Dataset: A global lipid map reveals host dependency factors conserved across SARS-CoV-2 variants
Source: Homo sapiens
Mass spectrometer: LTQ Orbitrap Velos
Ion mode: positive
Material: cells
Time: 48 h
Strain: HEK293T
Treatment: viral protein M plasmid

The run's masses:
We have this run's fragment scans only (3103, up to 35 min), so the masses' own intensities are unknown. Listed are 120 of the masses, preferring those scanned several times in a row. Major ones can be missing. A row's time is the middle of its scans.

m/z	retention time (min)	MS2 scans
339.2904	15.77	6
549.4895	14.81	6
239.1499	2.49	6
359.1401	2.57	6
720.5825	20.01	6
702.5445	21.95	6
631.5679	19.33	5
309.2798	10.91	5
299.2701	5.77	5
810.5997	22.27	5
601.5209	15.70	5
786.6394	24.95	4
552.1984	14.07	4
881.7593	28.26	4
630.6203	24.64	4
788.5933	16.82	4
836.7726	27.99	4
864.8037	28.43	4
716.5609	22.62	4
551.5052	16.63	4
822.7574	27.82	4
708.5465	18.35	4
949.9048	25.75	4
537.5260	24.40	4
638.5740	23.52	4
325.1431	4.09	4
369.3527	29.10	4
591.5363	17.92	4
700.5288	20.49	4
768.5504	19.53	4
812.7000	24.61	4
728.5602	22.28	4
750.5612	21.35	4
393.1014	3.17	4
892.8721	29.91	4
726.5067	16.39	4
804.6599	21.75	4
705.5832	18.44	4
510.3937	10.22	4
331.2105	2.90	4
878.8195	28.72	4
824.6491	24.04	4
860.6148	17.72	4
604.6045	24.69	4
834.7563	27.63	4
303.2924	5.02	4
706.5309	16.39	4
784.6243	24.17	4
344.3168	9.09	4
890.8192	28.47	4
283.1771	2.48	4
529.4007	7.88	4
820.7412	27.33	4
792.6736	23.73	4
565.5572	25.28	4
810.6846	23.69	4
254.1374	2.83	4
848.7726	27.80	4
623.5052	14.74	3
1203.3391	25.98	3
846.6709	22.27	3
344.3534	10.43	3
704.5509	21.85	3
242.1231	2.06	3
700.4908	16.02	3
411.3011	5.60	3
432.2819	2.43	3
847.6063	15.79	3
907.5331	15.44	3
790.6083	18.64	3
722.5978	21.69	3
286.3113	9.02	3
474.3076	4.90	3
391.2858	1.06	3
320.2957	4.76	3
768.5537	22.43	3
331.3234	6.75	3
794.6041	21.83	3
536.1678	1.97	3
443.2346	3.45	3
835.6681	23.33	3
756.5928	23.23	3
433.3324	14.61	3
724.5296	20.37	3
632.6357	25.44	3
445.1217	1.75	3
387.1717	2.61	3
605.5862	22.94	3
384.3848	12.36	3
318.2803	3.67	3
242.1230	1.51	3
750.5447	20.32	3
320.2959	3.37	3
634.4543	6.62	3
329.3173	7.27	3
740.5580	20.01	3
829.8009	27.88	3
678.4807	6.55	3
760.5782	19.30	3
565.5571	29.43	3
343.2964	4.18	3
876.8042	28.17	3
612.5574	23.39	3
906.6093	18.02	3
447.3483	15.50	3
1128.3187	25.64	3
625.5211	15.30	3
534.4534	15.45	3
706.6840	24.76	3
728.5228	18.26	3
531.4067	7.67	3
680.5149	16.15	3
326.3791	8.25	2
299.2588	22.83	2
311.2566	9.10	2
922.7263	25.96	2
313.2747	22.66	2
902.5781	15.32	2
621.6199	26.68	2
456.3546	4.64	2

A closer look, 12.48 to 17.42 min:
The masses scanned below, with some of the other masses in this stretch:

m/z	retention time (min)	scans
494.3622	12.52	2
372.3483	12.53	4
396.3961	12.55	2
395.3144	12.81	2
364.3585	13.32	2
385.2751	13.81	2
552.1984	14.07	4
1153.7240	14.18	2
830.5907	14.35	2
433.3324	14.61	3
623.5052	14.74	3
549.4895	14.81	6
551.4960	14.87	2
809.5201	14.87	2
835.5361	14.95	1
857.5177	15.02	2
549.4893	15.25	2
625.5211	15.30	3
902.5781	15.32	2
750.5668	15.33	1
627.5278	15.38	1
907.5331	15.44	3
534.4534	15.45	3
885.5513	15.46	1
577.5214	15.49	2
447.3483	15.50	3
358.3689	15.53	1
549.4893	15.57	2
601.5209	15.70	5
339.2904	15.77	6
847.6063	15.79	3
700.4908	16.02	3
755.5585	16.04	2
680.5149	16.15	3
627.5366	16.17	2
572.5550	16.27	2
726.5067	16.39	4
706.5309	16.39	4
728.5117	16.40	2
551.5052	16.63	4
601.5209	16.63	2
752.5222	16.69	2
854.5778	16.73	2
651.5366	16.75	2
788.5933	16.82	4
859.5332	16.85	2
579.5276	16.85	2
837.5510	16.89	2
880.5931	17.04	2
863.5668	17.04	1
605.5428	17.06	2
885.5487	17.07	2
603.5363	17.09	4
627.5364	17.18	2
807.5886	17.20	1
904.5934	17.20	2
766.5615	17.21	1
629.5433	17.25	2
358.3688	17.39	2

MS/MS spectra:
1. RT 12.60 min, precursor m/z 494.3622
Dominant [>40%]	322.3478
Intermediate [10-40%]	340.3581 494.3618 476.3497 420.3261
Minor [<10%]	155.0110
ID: Lipid LPE O-20:1 (C25H52NO6P, [M+H]+); chains and positions are not fixed.
Annotated peaks:
- 494.3618 C25H53NO6P+ (precursor)
- 420.3261 C22H47NO4P+ loss of C3H6O2
- 340.3581 C22H46NO+
- 322.3478 C22H44N+

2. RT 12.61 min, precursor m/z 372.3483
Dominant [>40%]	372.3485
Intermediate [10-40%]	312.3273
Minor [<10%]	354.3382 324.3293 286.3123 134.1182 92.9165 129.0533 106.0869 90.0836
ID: Ion formula C22H46NO3+; adduct and structure open.
Candidates for C22H45NO3 [M+H]+, with the chance of each:
- N,N-bis(2-hydroxyethyl)octadec-9-en-1-amine oxide, CCCCCCCCC=CCCCCCCCC[N+]([O-])(CCO)CCO: 0.24
- other: 0.76
Annotated peaks:
- 372.3485 C22H46NO3+ (precursor)
- 354.3382 C22H44NO2+ loss of H2O
- 312.3273 C20H42NO+ loss of C2H4O2
- 286.3123 C18H40NO+ loss of C4H6O2
- 134.1182 C6H16NO2+
- 106.0869 C4H12NO2+

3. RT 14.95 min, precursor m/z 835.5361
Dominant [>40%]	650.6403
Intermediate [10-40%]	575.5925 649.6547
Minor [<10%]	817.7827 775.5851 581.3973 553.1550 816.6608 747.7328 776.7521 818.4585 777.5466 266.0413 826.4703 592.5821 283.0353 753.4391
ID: Ion formula probably C48H76NaO10+. A better scan would help confirm this. Much of the strong signal is not assigned to this ion.

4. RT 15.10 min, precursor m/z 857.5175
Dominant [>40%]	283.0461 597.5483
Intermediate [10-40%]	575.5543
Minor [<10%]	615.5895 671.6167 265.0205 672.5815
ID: Likely the lipid PI 34:2 (C43H79O13P, [M+Na]+). A better scan would help confirm this.
Annotated peaks:
- 597.5483 C37H73O5+
- 283.0461 C12H11O8+

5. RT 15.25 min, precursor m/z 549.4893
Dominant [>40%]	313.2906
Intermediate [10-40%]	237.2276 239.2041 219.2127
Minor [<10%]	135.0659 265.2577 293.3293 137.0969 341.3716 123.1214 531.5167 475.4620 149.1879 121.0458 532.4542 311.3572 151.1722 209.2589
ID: Ion formula probably C35H65O4+. Much of the strong signal is not assigned to this ion.

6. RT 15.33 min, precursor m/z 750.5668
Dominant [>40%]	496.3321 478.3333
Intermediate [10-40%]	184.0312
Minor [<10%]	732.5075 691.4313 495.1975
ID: Ion formula probably C40H81NO9P+. A better scan would help confirm this. Much of the strong signal is not assigned to this ion.

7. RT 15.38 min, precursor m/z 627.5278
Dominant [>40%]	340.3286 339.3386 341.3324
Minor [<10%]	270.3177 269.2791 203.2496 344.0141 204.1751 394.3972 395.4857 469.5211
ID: Ion formula probably C41H69O4+. What was isolated is the M+2 isotope of that ion.

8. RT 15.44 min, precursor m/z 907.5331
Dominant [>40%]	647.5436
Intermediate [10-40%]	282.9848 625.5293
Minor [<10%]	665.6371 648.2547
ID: A weak lead: PI 38:5, C47H81O13P, [M+Na]+. This ion alone may not settle the call.
Annotated peaks:
- 647.5436 C44H71O3+

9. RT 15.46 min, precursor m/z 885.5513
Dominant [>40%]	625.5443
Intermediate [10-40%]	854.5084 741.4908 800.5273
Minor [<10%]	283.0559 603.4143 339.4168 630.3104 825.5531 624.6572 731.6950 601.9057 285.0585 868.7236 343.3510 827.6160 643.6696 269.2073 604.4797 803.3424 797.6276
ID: Comes out with scan 8, and the two masses fit one molecule, C47H81O13P, as [M+Na]+ there and [M+H]+ here. The ion is then C47H82O13P+.

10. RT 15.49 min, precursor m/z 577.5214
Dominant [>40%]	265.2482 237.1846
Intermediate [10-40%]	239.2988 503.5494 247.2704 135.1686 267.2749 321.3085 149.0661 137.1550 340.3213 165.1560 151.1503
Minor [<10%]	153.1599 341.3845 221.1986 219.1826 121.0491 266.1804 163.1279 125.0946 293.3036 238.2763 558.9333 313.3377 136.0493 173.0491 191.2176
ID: Ion formula probably C37H69O4+. A better scan would help confirm this. Much of the strong signal is not assigned to this ion.

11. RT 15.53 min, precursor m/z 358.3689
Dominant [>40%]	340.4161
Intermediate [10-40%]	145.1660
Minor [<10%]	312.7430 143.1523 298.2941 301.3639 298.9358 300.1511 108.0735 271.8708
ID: Ion formula probably C22H48NO2+.

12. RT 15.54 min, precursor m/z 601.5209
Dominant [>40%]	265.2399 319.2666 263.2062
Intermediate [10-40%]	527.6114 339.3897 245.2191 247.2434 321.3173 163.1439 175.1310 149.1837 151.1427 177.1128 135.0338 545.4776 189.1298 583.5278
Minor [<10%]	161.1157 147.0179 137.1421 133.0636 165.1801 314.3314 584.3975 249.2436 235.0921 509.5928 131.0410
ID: Ion formula probably C39H69O4+. A better scan would help confirm this. Much of the strong signal is not assigned to this ion.

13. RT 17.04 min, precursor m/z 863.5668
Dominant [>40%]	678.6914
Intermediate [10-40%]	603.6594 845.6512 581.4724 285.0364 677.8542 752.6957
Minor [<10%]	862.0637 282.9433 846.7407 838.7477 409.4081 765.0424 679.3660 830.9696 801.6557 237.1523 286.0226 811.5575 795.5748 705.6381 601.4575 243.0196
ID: Ion formula probably C45H84O13P+. This ion alone may not settle the call. Much of the strong signal is not assigned to this ion.

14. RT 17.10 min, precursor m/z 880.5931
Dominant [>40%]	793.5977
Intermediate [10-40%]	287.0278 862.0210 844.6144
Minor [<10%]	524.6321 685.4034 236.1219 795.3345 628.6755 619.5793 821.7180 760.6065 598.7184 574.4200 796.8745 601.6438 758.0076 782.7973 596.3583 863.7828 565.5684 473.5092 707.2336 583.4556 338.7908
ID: A weak lead: PI 36:2, C45H83O13P, [M+NH4]+.
Annotated peaks:
- 793.5977 C43H86O10P+ loss of C2HNO3
- 619.5793 C37H80O4P+
- 287.0278 C10H9NO9+•

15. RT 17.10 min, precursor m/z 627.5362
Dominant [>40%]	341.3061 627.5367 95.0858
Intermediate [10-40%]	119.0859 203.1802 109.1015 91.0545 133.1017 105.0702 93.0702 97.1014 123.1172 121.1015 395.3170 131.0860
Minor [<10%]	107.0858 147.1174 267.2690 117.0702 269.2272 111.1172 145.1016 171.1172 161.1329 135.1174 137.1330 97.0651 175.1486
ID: Ion formula probably C41H71O4+.
Annotated peaks:
- 627.5367 C41H71O4+ (precursor)
- 395.3170 C24H43O4+
- 341.3061 C21H41O3+
- 269.2272 C20H29+
- 267.2690 C18H35O+
- 203.1802 C15H23+
- 175.1486 C13H19+
- 171.1172 C13H15+
- 161.1329 C12H17+
- 147.1174 C11H15+
- 145.1016 C11H13+
- 137.1330 C10H17+
- 135.1174 C10H15+
- 133.1017 C10H13+
- 131.0860 C10H11+
- 123.1172 C9H15+
- 121.1015 C9H13+
- 119.0859 C9H11+
- 117.0702 C9H9+
- 111.1172 C8H15+
- 109.1015 C8H13+
- 107.0858 C8H11+
- 105.0702 C8H9+
- 97.1014 C7H13+
- 97.0651 C6H9O+
- 95.0858 C7H11+
- 93.0702 C7H9+
- 91.0545 C7H7+

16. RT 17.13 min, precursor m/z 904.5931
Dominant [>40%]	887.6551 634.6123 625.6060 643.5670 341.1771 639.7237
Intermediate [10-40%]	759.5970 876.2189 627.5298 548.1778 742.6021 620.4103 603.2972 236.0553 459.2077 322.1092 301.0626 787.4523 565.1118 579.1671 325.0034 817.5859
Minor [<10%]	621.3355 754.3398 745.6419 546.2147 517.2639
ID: Ion formula probably C47H87NO13P+.

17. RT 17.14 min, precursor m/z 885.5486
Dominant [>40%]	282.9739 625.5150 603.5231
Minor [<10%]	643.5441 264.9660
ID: Appears at about the same time as scan 14, and together they fit one molecule, C45H83O13P, as [M+NH4]+ there and [M+Na]+ here. That would make the ion C45H83NaO13P+.
Annotated peaks:
- 603.5231 C35H71O7+

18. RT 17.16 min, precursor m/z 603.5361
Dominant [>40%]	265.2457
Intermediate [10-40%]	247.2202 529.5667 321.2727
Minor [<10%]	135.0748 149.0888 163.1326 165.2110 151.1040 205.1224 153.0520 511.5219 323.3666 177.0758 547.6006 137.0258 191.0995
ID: Ion formula C39H71O4+; adduct and structure open. A better scan would help confirm this. Much of the strong signal is not assigned to this ion.

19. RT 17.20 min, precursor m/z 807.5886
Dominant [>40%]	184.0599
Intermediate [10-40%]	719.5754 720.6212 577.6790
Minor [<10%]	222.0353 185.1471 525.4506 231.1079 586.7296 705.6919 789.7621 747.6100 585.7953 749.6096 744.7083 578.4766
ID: Ion formula probably C42H84N2O10P+. A better scan would help confirm this.

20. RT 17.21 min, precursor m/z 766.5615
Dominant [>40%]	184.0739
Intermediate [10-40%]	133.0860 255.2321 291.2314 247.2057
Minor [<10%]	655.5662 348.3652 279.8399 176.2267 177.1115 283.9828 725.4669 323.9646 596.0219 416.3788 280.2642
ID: Ion formula probably C40H81NO10P+. A better scan would help confirm this.
Annotated peaks:
- 280.2642 C18H34NO+
- 255.2321 C16H31O2+
- 247.2057 C17H27O+
- 184.0739 C5H15NO4P+

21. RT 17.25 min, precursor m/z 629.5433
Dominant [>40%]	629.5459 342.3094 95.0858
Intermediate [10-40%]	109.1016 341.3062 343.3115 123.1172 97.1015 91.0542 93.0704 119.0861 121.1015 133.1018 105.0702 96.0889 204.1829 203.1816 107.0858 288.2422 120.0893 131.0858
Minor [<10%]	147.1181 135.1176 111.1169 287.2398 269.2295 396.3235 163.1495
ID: Fragments with one fitting formula: 135.1176 C10H15+, 133.1018 C10H13+, 131.0858 C10H11+, 123.1172 C9H15+, 121.1015 C9H13+, 119.0861 C9H11+, 111.1169 C8H15+, 109.1016 C8H13+, 107.0858 C8H11+, 105.0702 C8H9+, 97.1015 C7H13+, 95.0858 C7H11+, 93.0704 C7H9+, 91.0542 C7H7+.

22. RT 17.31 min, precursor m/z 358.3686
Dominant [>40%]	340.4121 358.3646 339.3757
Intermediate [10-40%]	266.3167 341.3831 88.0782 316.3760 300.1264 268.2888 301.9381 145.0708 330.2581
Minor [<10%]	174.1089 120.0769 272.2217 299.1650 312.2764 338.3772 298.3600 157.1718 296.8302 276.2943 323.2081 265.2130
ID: Ion formula C22H48NO2+; adduct and structure open. A better scan would help confirm this.

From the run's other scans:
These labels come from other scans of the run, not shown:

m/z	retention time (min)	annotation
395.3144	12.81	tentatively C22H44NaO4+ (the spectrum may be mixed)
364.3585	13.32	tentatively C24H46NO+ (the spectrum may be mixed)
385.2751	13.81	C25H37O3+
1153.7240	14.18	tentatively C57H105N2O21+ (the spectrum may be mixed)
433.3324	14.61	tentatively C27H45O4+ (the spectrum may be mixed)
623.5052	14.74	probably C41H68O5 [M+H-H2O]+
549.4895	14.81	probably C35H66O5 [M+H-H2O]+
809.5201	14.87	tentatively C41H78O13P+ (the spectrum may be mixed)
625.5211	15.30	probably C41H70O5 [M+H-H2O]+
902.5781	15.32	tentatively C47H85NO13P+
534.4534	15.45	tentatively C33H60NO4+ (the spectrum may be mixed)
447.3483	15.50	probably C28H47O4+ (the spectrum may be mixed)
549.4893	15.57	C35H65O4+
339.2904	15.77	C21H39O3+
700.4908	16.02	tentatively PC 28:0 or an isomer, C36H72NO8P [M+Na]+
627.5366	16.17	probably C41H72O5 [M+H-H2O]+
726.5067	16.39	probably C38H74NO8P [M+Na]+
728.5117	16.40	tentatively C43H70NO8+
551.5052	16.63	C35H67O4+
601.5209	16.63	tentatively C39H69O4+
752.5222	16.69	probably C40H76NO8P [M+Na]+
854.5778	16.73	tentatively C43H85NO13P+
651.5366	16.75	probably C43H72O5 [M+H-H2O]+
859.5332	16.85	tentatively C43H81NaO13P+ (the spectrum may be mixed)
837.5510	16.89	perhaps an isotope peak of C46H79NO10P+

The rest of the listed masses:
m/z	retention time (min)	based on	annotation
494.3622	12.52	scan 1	LPE O-20:1, C25H52NO6P [M+H]+
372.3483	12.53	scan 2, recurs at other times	C22H46NO3+ (perhaps background, or a peak's tail)
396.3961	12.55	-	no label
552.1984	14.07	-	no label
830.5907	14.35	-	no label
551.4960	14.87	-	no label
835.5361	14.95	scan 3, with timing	tentatively C48H76NaO10+ (the spectrum may be mixed), though it may just be [M+H]+ of the molecule that gives 857.5177 (likely PI 34:2)
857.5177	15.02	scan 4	likely PI 34:2, C43H79O13P [M+Na]+
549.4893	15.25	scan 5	tentatively C35H65O4+ (the spectrum may be mixed)
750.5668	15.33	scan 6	tentatively C40H81NO9P+ (the spectrum may be mixed)
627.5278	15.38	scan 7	perhaps an isotope peak of C41H69O4+
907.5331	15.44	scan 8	tentatively PI 38:5, C47H81O13P [M+Na]+
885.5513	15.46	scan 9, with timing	probably [M+H]+ of the molecule that gives 907.5331 (tentatively PI 38:5)
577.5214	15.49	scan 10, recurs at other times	tentatively C37H69O4+ (the spectrum may be mixed) (perhaps background, or a peak's tail)
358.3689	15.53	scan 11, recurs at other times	tentatively C22H48NO2+ (perhaps background, or a peak's tail)
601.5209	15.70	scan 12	tentatively C39H69O4+ (the spectrum may be mixed)
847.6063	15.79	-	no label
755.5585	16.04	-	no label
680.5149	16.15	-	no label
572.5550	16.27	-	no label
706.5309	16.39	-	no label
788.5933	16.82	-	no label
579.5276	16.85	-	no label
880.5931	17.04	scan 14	tentatively PI 36:2, C45H83O13P [M+NH4]+
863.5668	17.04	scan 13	tentatively C45H84O13P+ (the spectrum may be mixed)
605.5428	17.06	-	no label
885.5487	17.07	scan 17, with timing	probably [M+Na]+ of the molecule that gives 880.5931 (tentatively PI 36:2)
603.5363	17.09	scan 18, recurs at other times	probably C39H71O4+ (the spectrum may be mixed) (perhaps background, or a peak's tail)
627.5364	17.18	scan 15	tentatively C41H71O4+
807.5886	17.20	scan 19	tentatively C42H84N2O10P+
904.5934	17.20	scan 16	tentatively C47H87NO13P+
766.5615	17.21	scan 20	tentatively C40H81NO10P+
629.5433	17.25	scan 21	no label
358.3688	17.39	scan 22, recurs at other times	probably C22H48NO2+ (perhaps background, or a peak's tail)

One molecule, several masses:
- At 15.44 min, 2 masses probably come from one molecule, tentatively PI 38:5 (C47H81O13P): 907.5331 [M+Na]+ and 885.5513 [M+H]+.
- At 17.04 min, 2 masses probably come from one molecule, tentatively PI 36:2 (C45H83O13P): 880.5931 [M+NH4]+ and 885.5487 [M+Na]+.